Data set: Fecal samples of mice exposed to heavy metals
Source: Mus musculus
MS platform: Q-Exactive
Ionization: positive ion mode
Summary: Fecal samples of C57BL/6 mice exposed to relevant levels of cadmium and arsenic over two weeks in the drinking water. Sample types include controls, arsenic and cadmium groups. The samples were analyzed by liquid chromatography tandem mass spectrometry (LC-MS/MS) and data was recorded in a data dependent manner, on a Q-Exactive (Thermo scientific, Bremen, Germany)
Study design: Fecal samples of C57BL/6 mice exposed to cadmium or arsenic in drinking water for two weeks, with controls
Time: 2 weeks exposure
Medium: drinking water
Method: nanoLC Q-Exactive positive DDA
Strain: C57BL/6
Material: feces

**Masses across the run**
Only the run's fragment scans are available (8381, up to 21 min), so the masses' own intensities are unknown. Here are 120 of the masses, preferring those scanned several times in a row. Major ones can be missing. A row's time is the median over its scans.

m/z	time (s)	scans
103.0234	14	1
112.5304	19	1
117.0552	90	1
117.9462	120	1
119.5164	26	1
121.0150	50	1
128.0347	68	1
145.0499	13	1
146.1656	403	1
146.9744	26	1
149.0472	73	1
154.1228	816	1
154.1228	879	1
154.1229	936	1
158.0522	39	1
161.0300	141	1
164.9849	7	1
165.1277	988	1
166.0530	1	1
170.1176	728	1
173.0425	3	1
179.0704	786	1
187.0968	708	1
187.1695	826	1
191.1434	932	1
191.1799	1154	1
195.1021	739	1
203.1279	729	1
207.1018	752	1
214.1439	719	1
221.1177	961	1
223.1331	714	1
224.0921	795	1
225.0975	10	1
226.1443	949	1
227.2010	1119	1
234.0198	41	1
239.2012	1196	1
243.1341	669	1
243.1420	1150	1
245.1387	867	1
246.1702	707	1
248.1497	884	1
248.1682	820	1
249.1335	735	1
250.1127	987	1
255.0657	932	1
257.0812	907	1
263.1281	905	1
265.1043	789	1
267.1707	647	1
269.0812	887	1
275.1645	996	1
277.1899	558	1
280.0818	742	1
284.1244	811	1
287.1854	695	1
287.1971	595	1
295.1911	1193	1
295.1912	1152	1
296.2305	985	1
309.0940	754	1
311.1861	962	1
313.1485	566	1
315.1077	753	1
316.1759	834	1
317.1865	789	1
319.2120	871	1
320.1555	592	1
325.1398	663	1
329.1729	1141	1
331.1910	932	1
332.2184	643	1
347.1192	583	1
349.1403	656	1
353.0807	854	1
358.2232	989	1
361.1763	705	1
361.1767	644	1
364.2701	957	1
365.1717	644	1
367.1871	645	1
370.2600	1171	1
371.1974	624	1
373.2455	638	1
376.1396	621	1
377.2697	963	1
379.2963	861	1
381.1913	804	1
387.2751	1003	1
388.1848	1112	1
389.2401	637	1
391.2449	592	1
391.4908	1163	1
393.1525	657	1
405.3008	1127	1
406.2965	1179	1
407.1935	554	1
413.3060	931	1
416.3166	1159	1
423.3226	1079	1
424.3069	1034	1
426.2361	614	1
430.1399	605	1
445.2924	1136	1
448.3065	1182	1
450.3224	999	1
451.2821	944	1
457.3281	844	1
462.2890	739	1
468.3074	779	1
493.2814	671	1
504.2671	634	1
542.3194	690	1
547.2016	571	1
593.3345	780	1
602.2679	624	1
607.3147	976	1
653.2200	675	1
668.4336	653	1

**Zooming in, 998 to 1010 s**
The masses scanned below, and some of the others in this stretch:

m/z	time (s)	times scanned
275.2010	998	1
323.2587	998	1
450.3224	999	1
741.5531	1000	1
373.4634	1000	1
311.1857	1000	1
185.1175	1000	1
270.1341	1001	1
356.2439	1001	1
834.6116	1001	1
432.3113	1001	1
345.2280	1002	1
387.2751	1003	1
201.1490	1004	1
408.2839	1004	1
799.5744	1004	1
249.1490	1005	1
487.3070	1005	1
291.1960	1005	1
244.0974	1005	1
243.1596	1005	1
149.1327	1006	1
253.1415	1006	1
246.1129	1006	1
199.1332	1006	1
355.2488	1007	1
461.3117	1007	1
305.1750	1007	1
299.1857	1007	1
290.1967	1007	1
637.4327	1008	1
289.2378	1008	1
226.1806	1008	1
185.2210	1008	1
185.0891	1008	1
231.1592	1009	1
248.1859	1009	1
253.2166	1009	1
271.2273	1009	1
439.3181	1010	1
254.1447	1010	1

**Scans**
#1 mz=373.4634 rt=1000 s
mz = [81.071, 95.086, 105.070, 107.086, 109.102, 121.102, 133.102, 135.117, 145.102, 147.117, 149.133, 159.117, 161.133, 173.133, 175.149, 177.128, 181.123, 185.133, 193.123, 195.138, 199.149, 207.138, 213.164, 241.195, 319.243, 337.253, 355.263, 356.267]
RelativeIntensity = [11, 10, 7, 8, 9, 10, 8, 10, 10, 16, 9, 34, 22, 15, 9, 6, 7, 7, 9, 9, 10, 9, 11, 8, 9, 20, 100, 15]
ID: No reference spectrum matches. No confident formula. Low-mass fragments fit 173.133 C13H17+, 161.133 C12H17+, 159.117 C12H15+, 149.133 C11H17+, 147.117 C11H15+, 145.102 C11H13+, 135.117 C10H15+, 133.102 C10H13+, 121.102 C9H13+, 109.102 C8H13+, 107.086 C8H11+, 105.070 C8H9+, 95.086 C7H11+, 81.071 C6H9+.

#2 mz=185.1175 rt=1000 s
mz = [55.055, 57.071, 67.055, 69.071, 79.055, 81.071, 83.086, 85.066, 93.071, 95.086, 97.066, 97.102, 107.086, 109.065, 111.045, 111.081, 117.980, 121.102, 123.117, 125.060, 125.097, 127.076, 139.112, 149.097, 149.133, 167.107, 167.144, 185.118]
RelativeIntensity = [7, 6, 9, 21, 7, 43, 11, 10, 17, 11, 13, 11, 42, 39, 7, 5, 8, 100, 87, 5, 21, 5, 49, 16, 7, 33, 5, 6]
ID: Ion formula C10H17O3+; adduct and structure open.
Peak formulas, by exact mass: 55.055 C4H7+ | 57.071 C4H9+ | 67.055 C5H7+ | 69.071 C5H9+ | 79.055 C6H7+ | 81.071 C6H9+ | 83.086 C6H11+ | 85.066 C5H9O+ | 93.071 C7H9+ | 95.086 C7H11+ | 97.066 C6H9O+ | 97.102 C7H13+ | 107.086 C8H11+ | 109.065 C7H9O+ | 111.045 C6H7O2+ | 111.081 C7H11O+ | 121.102 C9H13+ | 123.117 C9H15+ | 125.060 C7H9O2+ | 125.097 C8H13O+ | 127.076 C7H11O2+ | 139.112 C9H15O+ | 149.097 C10H13O+ | 167.107 C10H15O2+ | 185.118 C10H17O3+ (precursor)

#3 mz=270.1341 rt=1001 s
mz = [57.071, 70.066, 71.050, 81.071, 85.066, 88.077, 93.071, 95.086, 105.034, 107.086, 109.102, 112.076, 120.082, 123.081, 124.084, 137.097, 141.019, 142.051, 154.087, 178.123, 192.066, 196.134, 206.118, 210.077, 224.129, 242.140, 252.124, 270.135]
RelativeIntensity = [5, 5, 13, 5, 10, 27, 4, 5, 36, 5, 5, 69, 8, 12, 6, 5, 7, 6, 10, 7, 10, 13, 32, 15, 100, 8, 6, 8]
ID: Likely formula C13H19NO5 ([M+H]+, ion C13H20NO5+).
Peak formulas, by exact mass: 57.071 C4H9+ | 70.066 C4H8N+ | 71.050 C4H7O+ | 81.071 C6H9+ | 85.066 C5H9O+ | 88.077 C4H10NO+ | 93.071 C7H9+ | 95.086 C7H11+ | 105.034 C7H5O+ | 107.086 C8H11+ | 109.102 C8H13+ | 112.076 C6H10NO+ | 120.082 C8H10N+ | 123.081 C8H11O+ | 137.097 C9H13O+ | 141.019 C6H5O4+ | 142.051 C6H8NO3+ | 154.087 C8H12NO2+ | 178.123 C11H16NO+ | 192.066 C10H10NO3+ | 196.134 C11H18NO2+ | 206.118 C12H16NO2+ | 210.077 C10H12NO4+ | 224.129 C12H18NO3+ | 242.140 C12H20NO4+ | 252.124 C13H18NO4+ | 270.135 C13H20NO5+ (precursor)

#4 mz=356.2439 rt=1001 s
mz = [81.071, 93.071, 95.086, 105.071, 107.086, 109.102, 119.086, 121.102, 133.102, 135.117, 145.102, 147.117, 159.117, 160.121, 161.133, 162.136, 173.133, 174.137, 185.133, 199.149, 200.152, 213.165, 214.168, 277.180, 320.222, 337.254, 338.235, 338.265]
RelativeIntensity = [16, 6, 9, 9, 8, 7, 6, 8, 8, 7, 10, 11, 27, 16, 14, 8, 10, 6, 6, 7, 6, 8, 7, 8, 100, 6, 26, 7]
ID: Ion formula C19H34NO5+; adduct and structure open.

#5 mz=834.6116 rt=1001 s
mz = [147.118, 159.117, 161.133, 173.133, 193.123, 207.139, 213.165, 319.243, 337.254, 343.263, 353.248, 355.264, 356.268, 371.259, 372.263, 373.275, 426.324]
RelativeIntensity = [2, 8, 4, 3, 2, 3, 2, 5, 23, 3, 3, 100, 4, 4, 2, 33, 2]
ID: Best ion formula, uncertain: C48H84NO10+.
Peak formulas, by exact mass: 159.117 C12H15+ | 319.243 C24H31+ | 337.254 C24H33O+ | 355.264 C24H35O2+ | 371.259 C24H35O3+ | 373.275 C24H37O3+

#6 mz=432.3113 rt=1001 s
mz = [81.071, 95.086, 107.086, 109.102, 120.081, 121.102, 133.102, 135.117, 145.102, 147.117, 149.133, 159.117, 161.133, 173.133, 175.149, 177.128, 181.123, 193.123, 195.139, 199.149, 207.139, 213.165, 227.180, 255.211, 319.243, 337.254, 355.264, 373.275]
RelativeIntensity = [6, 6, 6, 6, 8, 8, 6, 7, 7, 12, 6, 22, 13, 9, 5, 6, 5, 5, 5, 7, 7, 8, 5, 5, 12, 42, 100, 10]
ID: Ion formula C26H42NO4+; adduct and structure open. Class: Steroids and steroid derivatives.
Peak formulas, by exact mass: 81.071 C6H9+ | 95.086 C7H11+ | 107.086 C8H11+ | 109.102 C8H13+ | 120.081 C8H10N+ | 121.102 C9H13+ | 133.102 C10H13+ | 135.117 C10H15+ | 145.102 C11H13+ | 147.117 C11H15+ | 149.133 C11H17+ | 159.117 C12H15+ | 161.133 C12H17+ | 173.133 C13H17+ | 175.149 C13H19+ | 177.128 C12H17O+ | 181.123 C11H17O2+ | 193.123 C12H17O2+ | 195.139 C12H19O2+ | 199.149 C15H19+ | 207.139 C13H19O2+ | 213.165 C16H21+ | 255.211 C19H27+ | 319.243 C24H31+ | 337.254 C24H33O+ | 355.264 C24H35O2+ | 373.275 C24H37O3+

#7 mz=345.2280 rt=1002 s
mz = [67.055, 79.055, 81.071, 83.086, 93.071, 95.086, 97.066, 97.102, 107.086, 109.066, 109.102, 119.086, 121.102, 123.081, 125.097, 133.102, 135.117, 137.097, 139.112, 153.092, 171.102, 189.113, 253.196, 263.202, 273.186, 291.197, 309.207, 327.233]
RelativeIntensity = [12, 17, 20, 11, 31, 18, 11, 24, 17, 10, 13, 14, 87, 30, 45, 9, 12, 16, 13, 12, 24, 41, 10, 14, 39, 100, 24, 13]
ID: Likely formula C18H32O6 ([M+H]+, ion C18H33O6+).
Peak formulas, by exact mass: 67.055 C5H7+ | 79.055 C6H7+ | 81.071 C6H9+ | 83.086 C6H11+ | 93.071 C7H9+ | 95.086 C7H11+ | 97.066 C6H9O+ | 97.102 C7H13+ | 107.086 C8H11+ | 109.066 C7H9O+ | 109.102 C8H13+ | 119.086 C9H11+ | 121.102 C9H13+ | 123.081 C8H11O+ | 125.097 C8H13O+ | 133.102 C10H13+ | 135.117 C10H15+ | 137.097 C9H13O+ | 139.112 C9H15O+ | 153.092 C9H13O2+ | 171.102 C9H15O3+ | 189.113 C9H17O4+ | 263.202 C17H27O2+ | 273.186 C18H25O2+ | 291.197 C18H27O3+ | 309.207 C18H29O4+

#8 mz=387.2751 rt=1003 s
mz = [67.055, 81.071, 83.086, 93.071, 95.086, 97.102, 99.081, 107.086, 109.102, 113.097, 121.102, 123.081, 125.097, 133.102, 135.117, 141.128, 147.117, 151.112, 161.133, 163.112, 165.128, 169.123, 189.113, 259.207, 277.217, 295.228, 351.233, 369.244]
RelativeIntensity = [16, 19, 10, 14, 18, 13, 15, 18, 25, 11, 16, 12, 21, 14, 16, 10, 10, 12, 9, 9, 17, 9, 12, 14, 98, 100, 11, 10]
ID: Likely formula C21H38O6 ([M+H]+, ion C21H39O6+).
Peak formulas, by exact mass: 67.055 C5H7+ | 81.071 C6H9+ | 83.086 C6H11+ | 93.071 C7H9+ | 95.086 C7H11+ | 97.102 C7H13+ | 99.081 C6H11O+ | 107.086 C8H11+ | 109.102 C8H13+ | 113.097 C7H13O+ | 121.102 C9H13+ | 123.081 C8H11O+ | 125.097 C8H13O+ | 133.102 C10H13+ | 135.117 C10H15+ | 141.128 C9H17O+ | 147.117 C11H15+ | 151.112 C10H15O+ | 161.133 C12H17+ | 163.112 C11H15O+ | 165.128 C11H17O+ | 169.123 C10H17O2+ | 189.113 C9H17O4+ | 259.207 C18H27O+ | 277.217 C18H29O2+ | 295.228 C18H31O3+

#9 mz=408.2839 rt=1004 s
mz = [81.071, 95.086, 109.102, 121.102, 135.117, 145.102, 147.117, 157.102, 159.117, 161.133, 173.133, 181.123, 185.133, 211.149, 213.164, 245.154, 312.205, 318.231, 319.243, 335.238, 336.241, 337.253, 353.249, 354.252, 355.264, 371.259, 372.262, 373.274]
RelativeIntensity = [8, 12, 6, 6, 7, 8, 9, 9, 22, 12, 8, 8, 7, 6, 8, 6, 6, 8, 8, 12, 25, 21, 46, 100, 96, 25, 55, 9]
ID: Ion formula C24H39O5+; adduct and structure open. What was isolated is the M+1 isotope of that ion.

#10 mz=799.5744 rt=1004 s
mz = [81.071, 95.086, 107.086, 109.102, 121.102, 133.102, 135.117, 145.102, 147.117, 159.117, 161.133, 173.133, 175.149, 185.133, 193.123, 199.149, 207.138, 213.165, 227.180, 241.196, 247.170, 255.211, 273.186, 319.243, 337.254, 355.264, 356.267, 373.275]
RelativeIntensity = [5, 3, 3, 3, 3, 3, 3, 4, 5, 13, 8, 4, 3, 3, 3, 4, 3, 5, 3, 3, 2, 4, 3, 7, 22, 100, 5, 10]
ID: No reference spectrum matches. No confident formula. Low-mass fragments fit 161.133 C12H17+, 159.117 C12H15+, 147.117 C11H15+.

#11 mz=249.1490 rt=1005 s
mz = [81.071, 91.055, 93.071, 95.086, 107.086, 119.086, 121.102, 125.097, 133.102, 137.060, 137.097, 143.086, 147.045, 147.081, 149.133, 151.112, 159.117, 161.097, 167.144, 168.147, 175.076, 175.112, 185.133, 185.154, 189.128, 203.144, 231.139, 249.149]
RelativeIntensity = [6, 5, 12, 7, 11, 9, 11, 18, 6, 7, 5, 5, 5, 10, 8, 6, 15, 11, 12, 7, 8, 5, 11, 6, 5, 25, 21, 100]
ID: Likely formula C15H20O3 ([M+H]+, ion C15H21O3+).
Peak formulas, by exact mass: 81.071 C6H9+ | 91.055 C7H7+ | 93.071 C7H9+ | 95.086 C7H11+ | 107.086 C8H11+ | 119.086 C9H11+ | 121.102 C9H13+ | 125.097 C8H13O+ | 133.102 C10H13+ | 137.060 C8H9O2+ | 137.097 C9H13O+ | 143.086 C11H11+ | 147.045 C9H7O2+ | 147.081 C10H11O+ | 149.133 C11H17+ | 151.112 C10H15O+ | 159.117 C12H15+ | 161.097 C11H13O+ | 167.144 C11H19O+ | 175.076 C11H11O2+ | 175.112 C12H15O+ | 185.133 C14H17+ | 189.128 C13H17O+ | 203.144 C14H19O+ | 231.139 C15H19O2+ | 249.149 C15H21O3+ (precursor)
Candidates for C15H20O3 [M+H]+, with the chance of each: parthenolide, C=C1C(=O)OC2C1CCC(C)=CCCC1(C)OC21, p=0.17 | Rupestonic acid, C=C(C(=O)O)C1CCC(C)C2CC(=O)C(C)=C2C1, p=0.04 | Damsin, C=C1C(=O)OC2C1CCC(C)C1CCC(=O)C12C, p=0.03 | not listed, p=0.76

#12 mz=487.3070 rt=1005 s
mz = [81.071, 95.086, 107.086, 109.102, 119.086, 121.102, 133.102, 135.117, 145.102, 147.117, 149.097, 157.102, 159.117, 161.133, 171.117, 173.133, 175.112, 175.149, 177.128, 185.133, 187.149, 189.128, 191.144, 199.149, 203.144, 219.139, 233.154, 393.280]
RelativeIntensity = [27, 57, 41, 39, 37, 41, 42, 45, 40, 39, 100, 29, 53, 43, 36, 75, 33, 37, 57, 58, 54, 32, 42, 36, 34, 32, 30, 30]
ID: Ion formula C29H43O6+; adduct and structure open.
Peak formulas, by exact mass: 81.071 C6H9+ | 95.086 C7H11+ | 107.086 C8H11+ | 109.102 C8H13+ | 119.086 C9H11+ | 121.102 C9H13+ | 133.102 C10H13+ | 135.117 C10H15+ | 145.102 C11H13+ | 147.117 C11H15+ | 149.097 C10H13O+ | 157.102 C12H13+ | 159.117 C12H15+ | 161.133 C12H17+ | 171.117 C13H15+ | 173.133 C13H17+ | 175.112 C12H15O+ | 175.149 C13H19+ | 177.128 C12H17O+ | 185.133 C14H17+ | 187.149 C14H19+ | 189.128 C13H17O+ | 191.144 C13H19O+ | 199.149 C15H19+ | 203.144 C14H19O+ | 219.139 C14H19O2+ | 233.154 C15H21O2+ | 393.280 C27H37O2+

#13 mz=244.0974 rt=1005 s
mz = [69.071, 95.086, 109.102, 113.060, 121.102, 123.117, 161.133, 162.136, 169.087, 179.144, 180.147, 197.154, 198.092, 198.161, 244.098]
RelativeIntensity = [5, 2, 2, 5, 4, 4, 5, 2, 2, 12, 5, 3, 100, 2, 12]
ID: Likely formula C14H13NO3 ([M+H]+, ion C14H14NO3+).
Peak formulas, by exact mass: 69.071 C5H9+ | 113.060 C6H9O2+ | 198.092 C13H12NO+ | 244.098 C14H14NO3+ (precursor)

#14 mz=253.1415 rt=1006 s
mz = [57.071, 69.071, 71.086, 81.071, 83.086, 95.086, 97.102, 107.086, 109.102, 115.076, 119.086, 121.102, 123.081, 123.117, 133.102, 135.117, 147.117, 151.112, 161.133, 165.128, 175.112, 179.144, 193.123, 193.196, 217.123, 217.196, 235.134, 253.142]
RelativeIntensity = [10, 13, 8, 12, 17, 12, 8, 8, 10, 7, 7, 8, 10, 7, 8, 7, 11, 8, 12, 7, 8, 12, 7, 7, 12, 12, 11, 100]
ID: Likely formula C12H22O4 ([M+Na]+, ion C12H22NaO4+).
Peak formulas, by exact mass: 57.071 C4H9+ | 69.071 C5H9+ | 71.086 C5H11+ | 81.071 C6H9+ | 83.086 C6H11+ | 95.086 C7H11+ | 97.102 C7H13+ | 107.086 C8H11+ | 109.102 C8H13+ | 115.076 C6H11O2+ | 119.086 C9H11+ | 121.102 C9H13+ | 123.081 C8H11O+ | 123.117 C9H15+ | 133.102 C10H13+ | 135.117 C10H15+ | 147.117 C11H15+ | 151.112 C10H15O+ | 161.133 C12H17+ | 165.128 C11H17O+ | 175.112 C12H15O+ | 179.144 C12H19O+ | 193.123 C12H17O2+ | 253.142 C12H22NaO4+ (precursor)

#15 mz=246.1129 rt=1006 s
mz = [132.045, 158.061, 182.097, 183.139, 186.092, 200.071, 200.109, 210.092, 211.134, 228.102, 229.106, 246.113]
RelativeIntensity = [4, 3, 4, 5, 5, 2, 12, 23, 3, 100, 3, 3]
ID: Ion formula C14H16NO3+; adduct and structure open.
Peak formulas, by exact mass: 132.045 C8H6NO+ | 182.097 C13H12N+ | 186.092 C12H12NO+ | 200.109 C13H14NO+ | 210.092 C14H12NO+ | 228.102 C14H14NO2+ | 246.113 C14H16NO3+ (precursor)

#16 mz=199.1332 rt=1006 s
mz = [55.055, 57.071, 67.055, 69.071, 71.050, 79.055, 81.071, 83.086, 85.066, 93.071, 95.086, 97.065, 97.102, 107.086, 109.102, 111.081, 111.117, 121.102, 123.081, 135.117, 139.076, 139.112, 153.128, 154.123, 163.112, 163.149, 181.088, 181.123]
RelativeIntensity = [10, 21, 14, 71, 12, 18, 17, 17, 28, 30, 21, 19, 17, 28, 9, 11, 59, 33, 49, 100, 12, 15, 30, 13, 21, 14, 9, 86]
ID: Likely formula C11H18O3 ([M+H]+, ion C11H19O3+).
Peak formulas, by exact mass: 55.055 C4H7+ | 57.071 C4H9+ | 67.055 C5H7+ | 69.071 C5H9+ | 71.050 C4H7O+ | 79.055 C6H7+ | 81.071 C6H9+ | 83.086 C6H11+ | 85.066 C5H9O+ | 93.071 C7H9+ | 95.086 C7H11+ | 97.065 C6H9O+ | 97.102 C7H13+ | 107.086 C8H11+ | 109.102 C8H13+ | 111.081 C7H11O+ | 111.117 C8H15+ | 121.102 C9H13+ | 123.081 C8H11O+ | 135.117 C10H15+ | 139.076 C8H11O2+ | 139.112 C9H15O+ | 153.128 C10H17O+ | 163.112 C11H15O+ | 181.123 C11H17O2+

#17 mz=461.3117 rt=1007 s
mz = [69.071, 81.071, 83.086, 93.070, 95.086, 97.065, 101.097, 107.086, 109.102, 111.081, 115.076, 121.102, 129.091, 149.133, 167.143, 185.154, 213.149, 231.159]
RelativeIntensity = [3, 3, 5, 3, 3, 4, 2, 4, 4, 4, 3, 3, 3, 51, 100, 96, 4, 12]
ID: Best ion formula, uncertain: C24H45O8+.
Peak formulas, by exact mass: 83.086 C6H11+ | 97.065 C6H9O+ | 111.081 C7H11O+ | 149.133 C11H17+ | 167.143 C11H19O+ | 185.154 C11H21O2+ | 231.159 C12H23O4+

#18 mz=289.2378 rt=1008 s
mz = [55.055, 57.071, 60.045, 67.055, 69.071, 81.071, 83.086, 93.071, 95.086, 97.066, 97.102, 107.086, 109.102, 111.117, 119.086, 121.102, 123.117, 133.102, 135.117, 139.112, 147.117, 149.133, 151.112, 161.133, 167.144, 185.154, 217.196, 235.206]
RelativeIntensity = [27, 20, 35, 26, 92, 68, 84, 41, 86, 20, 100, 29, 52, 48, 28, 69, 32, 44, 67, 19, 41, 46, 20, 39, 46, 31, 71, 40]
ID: Likely formula C16H32O4 ([M+H]+, ion C16H33O4+).
Peak formulas, by exact mass: 55.055 C4H7+ | 57.071 C4H9+ | 67.055 C5H7+ | 69.071 C5H9+ | 81.071 C6H9+ | 83.086 C6H11+ | 93.071 C7H9+ | 95.086 C7H11+ | 97.066 C6H9O+ | 97.102 C7H13+ | 107.086 C8H11+ | 109.102 C8H13+ | 111.117 C8H15+ | 119.086 C9H11+ | 121.102 C9H13+ | 123.117 C9H15+ | 133.102 C10H13+ | 135.117 C10H15+ | 139.112 C9H15O+ | 147.117 C11H15+ | 149.133 C11H17+ | 151.112 C10H15O+ | 185.154 C11H21O2+ | 217.196 C16H25+ | 235.206 C16H27O+
Candidates for C16H32O4 [M+H]+, with the chance of each: 10,16-dihydroxyhexadecanoic acid, O=C(O)CCCCCCCCC(O)CCCCCCO, p=0.13 | 9,16-dihydroxy-palmitic acid, O=C(O)CCCCCCCC(O)CCCCCCCO, p=0.05 | 11,16-dihydroxyhexadecanoic acid, O=C(O)CCCCCCCCCC(O)CCCCCO, p=0.03 | not listed, p=0.79

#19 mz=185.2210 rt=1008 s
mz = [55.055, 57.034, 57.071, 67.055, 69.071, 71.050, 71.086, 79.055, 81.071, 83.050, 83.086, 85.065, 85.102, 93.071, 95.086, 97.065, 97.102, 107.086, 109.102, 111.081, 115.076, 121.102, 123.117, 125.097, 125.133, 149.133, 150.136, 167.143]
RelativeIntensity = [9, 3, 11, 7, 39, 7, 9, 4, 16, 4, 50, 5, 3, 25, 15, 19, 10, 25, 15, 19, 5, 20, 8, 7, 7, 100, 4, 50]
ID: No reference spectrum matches. No confident formula.

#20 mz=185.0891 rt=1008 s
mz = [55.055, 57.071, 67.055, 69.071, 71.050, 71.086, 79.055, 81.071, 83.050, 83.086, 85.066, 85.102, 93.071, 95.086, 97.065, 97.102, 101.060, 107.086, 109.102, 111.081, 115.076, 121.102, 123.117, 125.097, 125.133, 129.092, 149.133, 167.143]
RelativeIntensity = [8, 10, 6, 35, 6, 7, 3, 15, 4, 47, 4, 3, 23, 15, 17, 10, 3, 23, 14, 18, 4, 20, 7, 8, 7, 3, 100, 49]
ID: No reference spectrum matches. No confident formula. Low-mass fragments fit 125.097 C8H13O+, 123.117 C9H15+, 121.102 C9H13+, 111.081 C7H11O+, 109.102 C8H13+, 107.086 C8H11+, 71.050 C4H7O+.

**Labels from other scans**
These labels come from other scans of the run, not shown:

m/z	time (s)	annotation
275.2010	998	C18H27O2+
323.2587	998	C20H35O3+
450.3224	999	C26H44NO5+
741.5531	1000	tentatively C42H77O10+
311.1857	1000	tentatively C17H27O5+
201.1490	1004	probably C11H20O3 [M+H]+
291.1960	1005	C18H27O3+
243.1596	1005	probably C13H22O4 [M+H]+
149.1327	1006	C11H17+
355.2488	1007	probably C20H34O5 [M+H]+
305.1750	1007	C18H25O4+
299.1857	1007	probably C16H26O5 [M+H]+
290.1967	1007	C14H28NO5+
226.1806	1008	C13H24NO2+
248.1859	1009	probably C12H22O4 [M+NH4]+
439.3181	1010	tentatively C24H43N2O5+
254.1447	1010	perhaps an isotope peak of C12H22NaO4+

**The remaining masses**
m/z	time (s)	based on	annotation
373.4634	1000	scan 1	unassigned
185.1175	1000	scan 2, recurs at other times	C10H17O3+ (perhaps background, or a peak's tail)
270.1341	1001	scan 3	probably C13H19NO5 [M+H]+
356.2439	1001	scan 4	probably C19H34NO5+
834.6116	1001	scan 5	tentatively C48H84NO10+
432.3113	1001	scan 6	C26H42NO4+
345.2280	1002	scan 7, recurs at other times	probably C18H32O6 [M+H]+ (perhaps background, or a peak's tail)
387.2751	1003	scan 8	probably C21H38O6 [M+H]+
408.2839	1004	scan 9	perhaps an isotope peak of C24H39O5+
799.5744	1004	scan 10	unassigned
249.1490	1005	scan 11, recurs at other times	probably C15H20O3 [M+H]+ (perhaps background, or a peak's tail)
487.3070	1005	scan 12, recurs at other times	C29H43O6+ (perhaps background, or a peak's tail)
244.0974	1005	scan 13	probably C14H13NO3 [M+H]+
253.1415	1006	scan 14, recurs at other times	probably C12H22O4 [M+Na]+ (perhaps background, or a peak's tail)
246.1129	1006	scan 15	C14H16NO3+
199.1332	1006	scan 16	probably C11H18O3 [M+H]+
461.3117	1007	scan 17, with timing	probably [2M+H]+ of the molecule that gives 248.1859 (C12H22O4)
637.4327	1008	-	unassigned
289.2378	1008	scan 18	probably C16H32O4 [M+H]+
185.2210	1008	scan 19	unassigned
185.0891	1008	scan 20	unassigned
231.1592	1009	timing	probably [M+H]+ of the molecule that gives 248.1859 (C12H22O4)
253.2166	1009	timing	probably [M+H-2H2O]+ of the molecule that gives 289.2378 (C16H32O4)
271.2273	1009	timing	probably [M+H-H2O]+ of the molecule that gives 289.2378 (C16H32O4)

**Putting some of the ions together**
- At 1008 s, 3 masses probably come from one molecule, C16H32O4: 289.2378 [M+H]+, 271.2273 [M+H-H2O]+ and 253.2166 [M+H-2H2O]+.
- At 1009 s, 3 masses probably come from one molecule, C12H22O4: 248.1859 [M+NH4]+, 231.1592 [M+H]+ and 461.3117 [2M+H]+.